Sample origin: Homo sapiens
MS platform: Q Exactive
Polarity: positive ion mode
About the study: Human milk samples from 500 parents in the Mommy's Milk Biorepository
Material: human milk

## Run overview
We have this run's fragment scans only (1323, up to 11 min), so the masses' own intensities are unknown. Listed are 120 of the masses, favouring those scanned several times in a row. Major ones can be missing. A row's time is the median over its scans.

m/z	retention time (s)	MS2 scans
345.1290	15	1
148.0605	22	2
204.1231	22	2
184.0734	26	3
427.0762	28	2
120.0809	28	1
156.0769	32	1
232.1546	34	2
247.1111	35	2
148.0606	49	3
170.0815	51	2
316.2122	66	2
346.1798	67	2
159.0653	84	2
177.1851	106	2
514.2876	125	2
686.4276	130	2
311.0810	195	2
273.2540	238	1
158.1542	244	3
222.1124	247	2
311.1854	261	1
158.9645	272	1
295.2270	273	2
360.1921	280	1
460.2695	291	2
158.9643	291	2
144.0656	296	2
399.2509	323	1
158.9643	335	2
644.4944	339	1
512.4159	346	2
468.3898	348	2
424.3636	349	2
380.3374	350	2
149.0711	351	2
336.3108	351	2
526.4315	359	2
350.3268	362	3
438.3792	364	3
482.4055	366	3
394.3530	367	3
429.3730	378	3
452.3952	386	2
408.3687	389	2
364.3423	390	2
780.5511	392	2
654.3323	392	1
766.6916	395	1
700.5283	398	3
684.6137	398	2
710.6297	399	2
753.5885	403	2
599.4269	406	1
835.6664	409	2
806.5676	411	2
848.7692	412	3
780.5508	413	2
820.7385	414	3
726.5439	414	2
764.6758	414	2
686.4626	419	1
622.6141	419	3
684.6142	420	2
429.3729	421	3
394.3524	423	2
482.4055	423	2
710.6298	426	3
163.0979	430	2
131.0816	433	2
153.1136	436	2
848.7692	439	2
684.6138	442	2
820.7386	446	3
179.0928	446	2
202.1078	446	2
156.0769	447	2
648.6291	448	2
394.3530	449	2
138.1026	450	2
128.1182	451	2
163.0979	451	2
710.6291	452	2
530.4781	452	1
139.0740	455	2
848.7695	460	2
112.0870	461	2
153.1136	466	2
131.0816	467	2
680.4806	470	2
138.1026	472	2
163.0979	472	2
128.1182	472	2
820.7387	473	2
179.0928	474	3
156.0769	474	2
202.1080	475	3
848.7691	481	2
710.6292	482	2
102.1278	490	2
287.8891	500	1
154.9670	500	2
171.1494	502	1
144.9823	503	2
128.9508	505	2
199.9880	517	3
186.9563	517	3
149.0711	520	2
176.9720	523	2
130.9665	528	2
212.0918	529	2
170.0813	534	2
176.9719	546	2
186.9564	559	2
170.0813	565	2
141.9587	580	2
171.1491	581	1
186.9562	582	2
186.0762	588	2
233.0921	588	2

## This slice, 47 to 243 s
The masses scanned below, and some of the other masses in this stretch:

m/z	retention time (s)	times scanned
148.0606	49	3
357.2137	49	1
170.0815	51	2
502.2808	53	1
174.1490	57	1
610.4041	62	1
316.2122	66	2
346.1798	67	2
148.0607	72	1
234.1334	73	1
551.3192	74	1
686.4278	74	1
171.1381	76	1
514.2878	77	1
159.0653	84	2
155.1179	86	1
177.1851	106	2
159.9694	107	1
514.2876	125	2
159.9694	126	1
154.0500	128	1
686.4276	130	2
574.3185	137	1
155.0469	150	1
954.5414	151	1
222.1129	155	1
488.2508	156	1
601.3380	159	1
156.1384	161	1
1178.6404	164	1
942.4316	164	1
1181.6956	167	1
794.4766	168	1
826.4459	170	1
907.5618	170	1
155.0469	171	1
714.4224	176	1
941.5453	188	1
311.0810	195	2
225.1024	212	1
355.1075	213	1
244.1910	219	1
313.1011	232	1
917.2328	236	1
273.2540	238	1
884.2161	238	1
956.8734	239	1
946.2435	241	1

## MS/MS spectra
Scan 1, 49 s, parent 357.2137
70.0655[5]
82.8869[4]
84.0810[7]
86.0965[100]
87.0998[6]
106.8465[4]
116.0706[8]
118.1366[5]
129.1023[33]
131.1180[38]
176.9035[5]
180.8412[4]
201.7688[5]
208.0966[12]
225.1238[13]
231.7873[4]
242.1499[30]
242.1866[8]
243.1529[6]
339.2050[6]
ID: [M+H]+ of C16H28N4O5; a weak lead is Ile-Gln-Pro, CCC(C)C(N)C(=O)NC(CCC(N)=O)C(=O)N1CCCC1C(=O)O or something close to it. (p = 0.51).
Fragment ions:
- 242.1866: C12H24N3O2+
- 242.1499: C11H20N3O3+
- 225.1238: C11H17N2O3+
- 208.0966: C11H14NO3+
- 131.1180: C6H15N2O+
- 129.1023: C6H13N2O+
- 116.0706: C5H10NO2+
- 86.0965: C5H12N+
- 84.0810: C5H10N+
- 70.0655: C4H8N+

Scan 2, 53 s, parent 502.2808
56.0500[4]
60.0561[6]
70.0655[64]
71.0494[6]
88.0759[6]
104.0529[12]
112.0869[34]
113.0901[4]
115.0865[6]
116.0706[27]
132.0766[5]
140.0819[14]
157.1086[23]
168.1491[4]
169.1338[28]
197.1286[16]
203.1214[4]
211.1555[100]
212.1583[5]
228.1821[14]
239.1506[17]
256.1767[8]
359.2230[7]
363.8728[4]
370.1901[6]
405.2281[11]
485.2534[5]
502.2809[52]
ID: Best ion formula, uncertain: C21H40N7O5S+. (p = 0.80).
Fragment ions:
- 502.2809: C21H40N7O5S+ (precursor)
- 485.2534: C21H37N6O5S+ (NH3 lost)
- 405.2281: C16H33N6O4S+ (C5H7NO lost)
- 370.1901: C16H28N5O3S+
- 359.2230: C15H31N6O2S+
- 256.1767: C11H22N5O2+
- 239.1506: C11H19N4O2+
- 228.1821: C10H22N5O+
- 211.1555: C10H19N4O+
- 197.1286: C10H17N2O2+
- 169.1338: C9H17N2O+
- 157.1086: C6H13N4O+
- 140.0819: C6H10N3O+
- 132.0766: C4H10N3O2+
- 116.0706: C5H10NO2+
- 115.0865: C5H11N2O+
- 112.0869: C5H10N3+
- 104.0529: C4H10NS+
- 88.0759: C4H10NO+
- 71.0494: C4H7O+
- 70.0655: C4H8N+
- 56.0500: C3H6N+

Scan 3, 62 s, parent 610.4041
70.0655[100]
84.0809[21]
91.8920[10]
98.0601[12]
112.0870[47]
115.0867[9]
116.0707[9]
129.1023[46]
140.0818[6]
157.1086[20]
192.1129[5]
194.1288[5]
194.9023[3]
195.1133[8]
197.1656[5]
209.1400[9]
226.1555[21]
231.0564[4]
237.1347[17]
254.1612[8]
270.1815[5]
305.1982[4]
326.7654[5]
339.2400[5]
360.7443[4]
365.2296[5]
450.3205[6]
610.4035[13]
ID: Best ion formula, uncertain: C28H52N9O6+. (p = 0.51).
Fragment ions:
- 610.4035: C28H52N9O6+ (precursor)
- 365.2296: C17H29N6O3+
- 339.2400: C17H31N4O3+
- 270.1815: C13H24N3O3+
- 254.1612: C11H20N5O2+
- 237.1347: C11H17N4O2+
- 226.1555: C11H20N3O2+
- 209.1400: C10H17N4O+
- 197.1656: C11H21N2O+
- 195.1133: C10H15N2O2+
- 194.1288: C10H16N3O+
- 192.1129: C10H14N3O+
- 157.1086: C6H13N4O+
- 140.0818: C6H10N3O+
- 129.1023: C6H13N2O+
- 116.0707: C5H10NO2+
- 115.0867: C5H11N2O+
- 112.0870: C5H10N3+
- 98.0601: C5H8NO+
- 84.0809: C5H10N+
- 70.0655: C4H8N+

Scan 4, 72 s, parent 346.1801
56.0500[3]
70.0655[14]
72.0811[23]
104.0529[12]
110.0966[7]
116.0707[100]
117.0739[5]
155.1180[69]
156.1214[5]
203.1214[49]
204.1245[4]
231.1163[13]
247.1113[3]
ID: [M+H]+ of C15H27N3O4S; a weak lead is Val-Met-Pro, CSCCC(NC(=O)C(N)C(C)C)C(=O)N1CCCC1C(=O)O or something close to it. (p = 0.63). Likely class: Carboxylic acids and derivatives.
Fragment ions:
- 231.1163: C10H19N2O2S+
- 203.1214: C9H19N2OS+
- 155.1180: C8H15N2O+
- 116.0707: C5H10NO2+
- 110.0966: C7H12N+
- 104.0529: C4H10NS+
- 72.0811: C4H10N+
- 70.0655: C4H8N+

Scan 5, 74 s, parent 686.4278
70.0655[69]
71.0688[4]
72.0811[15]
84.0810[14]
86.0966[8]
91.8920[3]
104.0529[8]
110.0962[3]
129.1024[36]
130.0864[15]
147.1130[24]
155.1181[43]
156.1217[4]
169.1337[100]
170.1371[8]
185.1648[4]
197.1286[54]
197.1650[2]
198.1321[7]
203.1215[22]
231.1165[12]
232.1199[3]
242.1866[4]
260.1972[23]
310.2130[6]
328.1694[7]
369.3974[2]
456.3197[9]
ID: By mass alone: 169.1337 C9H17N2O+, 155.1181 C8H15N2O+, 147.1130 C6H15N2O2+, 130.0864 C6H12NO2+, 129.1024 C6H13N2O+, 86.0966 C5H12N+, 84.0810 C5H10N+, 72.0811 C4H10N+, 70.0655 C4H8N+. Commonly read as 70.0655 (proline immonium), though other structures fit.

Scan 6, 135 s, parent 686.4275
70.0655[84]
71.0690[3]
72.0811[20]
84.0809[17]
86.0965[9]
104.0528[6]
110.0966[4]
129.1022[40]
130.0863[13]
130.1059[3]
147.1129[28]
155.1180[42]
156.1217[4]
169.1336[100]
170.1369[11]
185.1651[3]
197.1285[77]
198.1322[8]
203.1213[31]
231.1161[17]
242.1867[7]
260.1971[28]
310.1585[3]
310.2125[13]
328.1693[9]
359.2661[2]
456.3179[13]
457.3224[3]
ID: By mass alone: 169.1336 C9H17N2O+, 155.1180 C8H15N2O+, 147.1129 C6H15N2O2+, 130.0863 C6H12NO2+, 129.1022 C6H13N2O+, 86.0965 C5H12N+, 84.0809 C5H10N+, 72.0811 C4H10N+, 70.0655 C4H8N+. Commonly read as 84.0809 (lysine or pipecolate immonium), 70.0655 (proline immonium), though other structures fit.

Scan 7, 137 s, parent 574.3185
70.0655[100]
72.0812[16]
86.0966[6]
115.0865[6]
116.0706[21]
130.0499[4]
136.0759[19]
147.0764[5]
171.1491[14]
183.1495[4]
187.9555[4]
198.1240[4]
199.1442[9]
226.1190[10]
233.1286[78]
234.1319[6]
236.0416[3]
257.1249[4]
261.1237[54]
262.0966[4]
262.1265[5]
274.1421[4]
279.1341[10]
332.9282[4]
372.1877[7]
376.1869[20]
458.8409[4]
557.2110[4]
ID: By mass alone: 171.1491 C9H19N2O+, 147.0764 C5H11N2O3+, 136.0759 C8H10NO+, 116.0706 C5H10NO2+, 115.0865 C5H11N2O+, 86.0966 C5H12N+, 72.0812 C4H10N+, 70.0655 C4H8N+. Commonly read as 136.0759 (tyrosine immonium), 70.0655 (proline immonium), though other structures fit.

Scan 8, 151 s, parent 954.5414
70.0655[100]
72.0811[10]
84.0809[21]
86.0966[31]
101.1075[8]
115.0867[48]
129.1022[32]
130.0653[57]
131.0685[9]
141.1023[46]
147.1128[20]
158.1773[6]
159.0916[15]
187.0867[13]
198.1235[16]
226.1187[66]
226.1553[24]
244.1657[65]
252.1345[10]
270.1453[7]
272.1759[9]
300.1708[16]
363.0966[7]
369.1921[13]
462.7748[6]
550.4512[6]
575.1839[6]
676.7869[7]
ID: Best ion formula, uncertain: C49H80NO17+. This spectrum alone may not be enough to confirm it.

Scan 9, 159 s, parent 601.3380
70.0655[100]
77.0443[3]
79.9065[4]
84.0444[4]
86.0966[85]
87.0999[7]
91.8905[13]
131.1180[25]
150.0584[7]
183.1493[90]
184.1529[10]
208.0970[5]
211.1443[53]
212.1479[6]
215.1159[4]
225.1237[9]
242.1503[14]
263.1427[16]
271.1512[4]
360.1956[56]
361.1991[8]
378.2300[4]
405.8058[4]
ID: Best ion formula, uncertain: C27H49N6O7S+. (p = 0.74).
Fragment ions:
- 242.1503: C11H20N3O3+
- 225.1237: C11H17N2O3+
- 211.1443: C11H19N2O2+
- 208.0970: C11H14NO3+
- 183.1493: C10H19N2O+
- 150.0584: C5H12NO2S+
- 131.1180: C6H15N2O+
- 86.0966: C5H12N+
- 70.0655: C4H8N+

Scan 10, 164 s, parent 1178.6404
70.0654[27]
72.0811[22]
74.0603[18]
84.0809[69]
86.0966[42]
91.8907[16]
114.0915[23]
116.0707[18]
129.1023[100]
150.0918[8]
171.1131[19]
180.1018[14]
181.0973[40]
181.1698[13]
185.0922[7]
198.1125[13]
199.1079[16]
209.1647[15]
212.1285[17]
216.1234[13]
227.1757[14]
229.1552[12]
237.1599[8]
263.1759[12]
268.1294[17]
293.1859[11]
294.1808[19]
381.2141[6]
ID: By mass alone: 171.1131 C8H15N2O2+, 150.0918 C9H12NO+, 129.1023 C6H13N2O+, 116.0707 C5H10NO2+, 114.0915 C6H12NO+, 86.0966 C5H12N+, 84.0809 C5H10N+, 74.0603 C3H8NO+, 72.0811 C4H10N+, 70.0654 C4H8N+. Commonly read as 86.0966 (leucine or isoleucine immonium), 84.0809 (lysine or pipecolate immonium), 70.0654 (proline immonium), though other structures fit.

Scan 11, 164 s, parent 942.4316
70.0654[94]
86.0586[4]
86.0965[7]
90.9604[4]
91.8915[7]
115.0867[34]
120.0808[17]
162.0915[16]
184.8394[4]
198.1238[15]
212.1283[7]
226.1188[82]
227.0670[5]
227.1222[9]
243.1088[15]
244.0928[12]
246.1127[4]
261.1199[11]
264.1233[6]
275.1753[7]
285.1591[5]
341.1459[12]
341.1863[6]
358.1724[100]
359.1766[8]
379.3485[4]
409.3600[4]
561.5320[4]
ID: By mass alone: 120.0808 C8H10N+, 115.0867 C5H11N2O+, 86.0965 C5H12N+, 70.0654 C4H8N+. Commonly read as 120.0808 (phenylalanine immonium), 70.0654 (proline immonium), though other structures fit.

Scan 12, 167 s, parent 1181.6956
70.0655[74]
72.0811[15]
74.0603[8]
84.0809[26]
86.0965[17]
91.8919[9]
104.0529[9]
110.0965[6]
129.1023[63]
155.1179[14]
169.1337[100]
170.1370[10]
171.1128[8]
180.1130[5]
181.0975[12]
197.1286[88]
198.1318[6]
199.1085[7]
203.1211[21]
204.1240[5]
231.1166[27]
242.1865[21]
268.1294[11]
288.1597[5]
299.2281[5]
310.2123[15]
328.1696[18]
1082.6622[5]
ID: By mass alone: 171.1128 C8H15N2O2+, 169.1337 C9H17N2O+, 155.1179 C8H15N2O+, 129.1023 C6H13N2O+, 110.0965 C7H12N+, 86.0965 C5H12N+, 84.0809 C5H10N+, 74.0603 C3H8NO+, 72.0811 C4H10N+, 70.0655 C4H8N+. Commonly read as 86.0965 (leucine or isoleucine immonium), 84.0809 (lysine or pipecolate immonium), 70.0655 (proline immonium), though other structures fit.

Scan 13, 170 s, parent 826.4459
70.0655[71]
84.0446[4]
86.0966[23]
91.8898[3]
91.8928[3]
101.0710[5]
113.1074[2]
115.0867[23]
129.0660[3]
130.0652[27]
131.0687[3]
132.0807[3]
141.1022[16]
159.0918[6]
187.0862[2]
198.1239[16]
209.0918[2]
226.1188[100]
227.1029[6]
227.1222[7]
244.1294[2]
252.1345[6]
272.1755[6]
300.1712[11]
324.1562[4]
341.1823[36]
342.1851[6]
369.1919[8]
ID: By mass alone: 159.0918 C10H11N2+, 141.1022 C7H13N2O+, 130.0652 C9H8N+, 115.0867 C5H11N2O+, 101.0710 C4H9N2O+, 86.0966 C5H12N+, 70.0655 C4H8N+. Commonly read as 130.0652 (indole methylene), 86.0966 (leucine or isoleucine immonium), 70.0655 (proline immonium), though other structures fit.

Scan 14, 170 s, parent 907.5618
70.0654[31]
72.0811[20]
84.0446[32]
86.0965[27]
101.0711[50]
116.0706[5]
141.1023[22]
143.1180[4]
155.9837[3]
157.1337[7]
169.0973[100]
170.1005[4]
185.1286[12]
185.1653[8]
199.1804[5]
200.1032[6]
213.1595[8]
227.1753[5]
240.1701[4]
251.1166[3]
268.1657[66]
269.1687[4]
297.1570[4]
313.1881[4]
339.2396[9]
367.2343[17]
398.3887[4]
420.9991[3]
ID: Best ion formula, uncertain: C43H75N10O11+. (p = 0.51).
Fragment ions:
- 367.2343: C18H31N4O4+
- 339.2396: C17H31N4O3+
- 268.1657: C13H22N3O3+
- 240.1701: C12H22N3O2+
- 227.1753: C12H23N2O2+
- 213.1595: C11H21N2O2+
- 200.1032: C8H14N3O3+
- 199.1804: C11H23N2O+
- 185.1653: C10H21N2O+
- 185.1286: C9H17N2O2+
- 169.0973: C8H13N2O2+
- 157.1337: C8H17N2O+
- 143.1180: C7H15N2O+
- 141.1023: C7H13N2O+
- 116.0706: C5H10NO2+
- 101.0711: C4H9N2O+
- 86.0965: C5H12N+
- 84.0446: C4H6NO+
- 72.0811: C4H10N+
- 70.0654: C4H8N+

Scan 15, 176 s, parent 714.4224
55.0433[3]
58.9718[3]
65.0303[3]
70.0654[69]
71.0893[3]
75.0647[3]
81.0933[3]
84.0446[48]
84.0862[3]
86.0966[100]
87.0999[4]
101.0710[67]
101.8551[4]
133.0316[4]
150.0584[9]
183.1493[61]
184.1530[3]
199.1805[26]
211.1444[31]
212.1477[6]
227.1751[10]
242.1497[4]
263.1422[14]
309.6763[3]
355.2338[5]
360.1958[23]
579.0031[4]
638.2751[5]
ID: Best ion formula, uncertain: C33H60N7O8S+. (p = 0.57).
Fragment ions:
- 263.1422: C11H23N2O3S+
- 227.1751: C12H23N2O2+
- 211.1444: C11H19N2O2+
- 199.1805: C11H23N2O+
- 183.1493: C10H19N2O+
- 150.0584: C5H12NO2S+
- 133.0316: C5H9O2S+
- 101.0710: C4H9N2O+
- 86.0966: C5H12N+
- 84.0446: C4H6NO+
- 70.0654: C4H8N+

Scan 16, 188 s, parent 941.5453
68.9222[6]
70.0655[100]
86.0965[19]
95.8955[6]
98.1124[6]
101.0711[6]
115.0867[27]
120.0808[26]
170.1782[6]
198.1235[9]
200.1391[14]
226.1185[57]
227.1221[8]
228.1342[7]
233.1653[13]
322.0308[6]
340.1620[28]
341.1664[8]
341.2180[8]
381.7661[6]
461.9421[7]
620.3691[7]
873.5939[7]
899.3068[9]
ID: By mass alone: 120.0808 C8H10N+, 115.0867 C5H11N2O+, 101.0711 C4H9N2O+, 86.0965 C5H12N+, 70.0655 C4H8N+. Commonly read as 120.0808 (phenylalanine immonium), 86.0965 (leucine or isoleucine immonium), 70.0655 (proline immonium), though other structures fit.

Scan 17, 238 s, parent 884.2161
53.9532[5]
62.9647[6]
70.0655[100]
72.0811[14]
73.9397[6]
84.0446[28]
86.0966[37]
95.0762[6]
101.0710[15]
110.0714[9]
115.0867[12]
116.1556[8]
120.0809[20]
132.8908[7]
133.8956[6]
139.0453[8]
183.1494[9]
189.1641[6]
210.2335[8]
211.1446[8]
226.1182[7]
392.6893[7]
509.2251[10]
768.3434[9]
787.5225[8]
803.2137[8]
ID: By mass alone: 120.0809 C8H10N+, 115.0867 C5H11N2O+, 110.0714 C5H8N3+, 101.0710 C4H9N2O+, 86.0966 C5H12N+, 84.0446 C4H6NO+, 72.0811 C4H10N+, 70.0655 C4H8N+. Commonly read as 120.0809 (phenylalanine immonium), 86.0966 (leucine or isoleucine immonium), 84.0446 (glutamate or glutamine fragment), though other structures fit.

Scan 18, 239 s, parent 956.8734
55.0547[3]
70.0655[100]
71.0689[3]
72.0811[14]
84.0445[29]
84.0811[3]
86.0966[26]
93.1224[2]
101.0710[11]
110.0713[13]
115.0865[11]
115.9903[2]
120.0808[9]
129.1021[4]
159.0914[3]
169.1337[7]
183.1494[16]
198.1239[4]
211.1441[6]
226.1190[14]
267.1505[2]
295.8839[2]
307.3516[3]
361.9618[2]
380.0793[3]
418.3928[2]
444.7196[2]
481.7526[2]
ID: By mass alone: 169.1337 C9H17N2O+, 120.0808 C8H10N+, 115.0865 C5H11N2O+, 110.0713 C5H8N3+, 101.0710 C4H9N2O+, 86.0966 C5H12N+, 84.0445 C4H6NO+, 72.0811 C4H10N+, 70.0655 C4H8N+. Commonly read as 86.0966 (leucine or isoleucine immonium), 84.0445 (glutamate or glutamine fragment), 70.0655 (proline immonium), though other structures fit.

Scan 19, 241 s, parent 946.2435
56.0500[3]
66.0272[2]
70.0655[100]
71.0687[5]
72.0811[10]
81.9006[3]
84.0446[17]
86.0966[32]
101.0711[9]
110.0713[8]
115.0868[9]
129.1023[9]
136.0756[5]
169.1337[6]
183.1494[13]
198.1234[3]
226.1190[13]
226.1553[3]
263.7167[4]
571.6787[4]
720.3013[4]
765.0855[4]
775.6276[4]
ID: By mass alone: 169.1337 C9H17N2O+, 129.1023 C6H13N2O+, 115.0868 C5H11N2O+, 110.0713 C5H8N3+, 101.0711 C4H9N2O+, 86.0966 C5H12N+, 84.0446 C4H6NO+, 72.0811 C4H10N+, 70.0655 C4H8N+. Commonly read as 86.0966 (leucine or isoleucine immonium), 84.0446 (glutamate or glutamine fragment), 70.0655 (proline immonium), though other structures fit.

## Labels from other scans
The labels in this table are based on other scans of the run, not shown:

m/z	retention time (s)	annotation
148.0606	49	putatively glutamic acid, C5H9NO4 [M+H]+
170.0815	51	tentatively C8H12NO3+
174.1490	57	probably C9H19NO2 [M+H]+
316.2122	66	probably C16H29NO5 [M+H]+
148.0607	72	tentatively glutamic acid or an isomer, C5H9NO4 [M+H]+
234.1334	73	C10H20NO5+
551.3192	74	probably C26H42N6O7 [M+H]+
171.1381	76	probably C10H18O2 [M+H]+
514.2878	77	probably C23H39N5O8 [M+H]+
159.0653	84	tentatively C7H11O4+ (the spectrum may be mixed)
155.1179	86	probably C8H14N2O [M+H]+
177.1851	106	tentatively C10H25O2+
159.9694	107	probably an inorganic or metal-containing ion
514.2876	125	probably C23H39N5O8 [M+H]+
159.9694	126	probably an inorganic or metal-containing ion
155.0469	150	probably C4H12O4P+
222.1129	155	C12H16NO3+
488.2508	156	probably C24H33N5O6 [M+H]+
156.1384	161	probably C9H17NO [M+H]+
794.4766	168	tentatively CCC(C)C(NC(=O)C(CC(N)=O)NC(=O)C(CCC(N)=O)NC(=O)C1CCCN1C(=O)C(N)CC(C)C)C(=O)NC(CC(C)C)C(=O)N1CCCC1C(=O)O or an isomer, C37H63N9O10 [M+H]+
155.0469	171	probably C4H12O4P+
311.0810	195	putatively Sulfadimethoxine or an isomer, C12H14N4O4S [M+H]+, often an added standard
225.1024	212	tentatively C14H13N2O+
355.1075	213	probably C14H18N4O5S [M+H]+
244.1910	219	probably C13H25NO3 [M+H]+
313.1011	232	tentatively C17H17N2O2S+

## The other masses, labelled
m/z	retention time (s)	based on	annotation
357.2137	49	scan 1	tentatively Ile-Gln-Pro or an isomer, C16H28N4O5 [M+H]+
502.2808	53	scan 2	tentatively C21H40N7O5S+
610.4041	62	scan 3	tentatively C28H52N9O6+
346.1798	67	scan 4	tentatively Val-Met-Pro or an isomer, C15H27N3O4S [M+H]+
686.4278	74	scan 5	not assigned
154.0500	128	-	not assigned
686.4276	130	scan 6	not assigned
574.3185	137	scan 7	not assigned
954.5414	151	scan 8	tentatively C49H80NO17+
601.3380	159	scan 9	tentatively C27H49N6O7S+
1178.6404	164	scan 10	not assigned
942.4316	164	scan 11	not assigned
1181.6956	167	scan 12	not assigned
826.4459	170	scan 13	not assigned
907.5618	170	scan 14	tentatively C43H75N10O11+
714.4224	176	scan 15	tentatively C33H60N7O8S+
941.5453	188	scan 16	not assigned
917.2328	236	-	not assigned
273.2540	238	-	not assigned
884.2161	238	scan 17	not assigned
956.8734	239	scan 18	not assigned
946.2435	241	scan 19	not assigned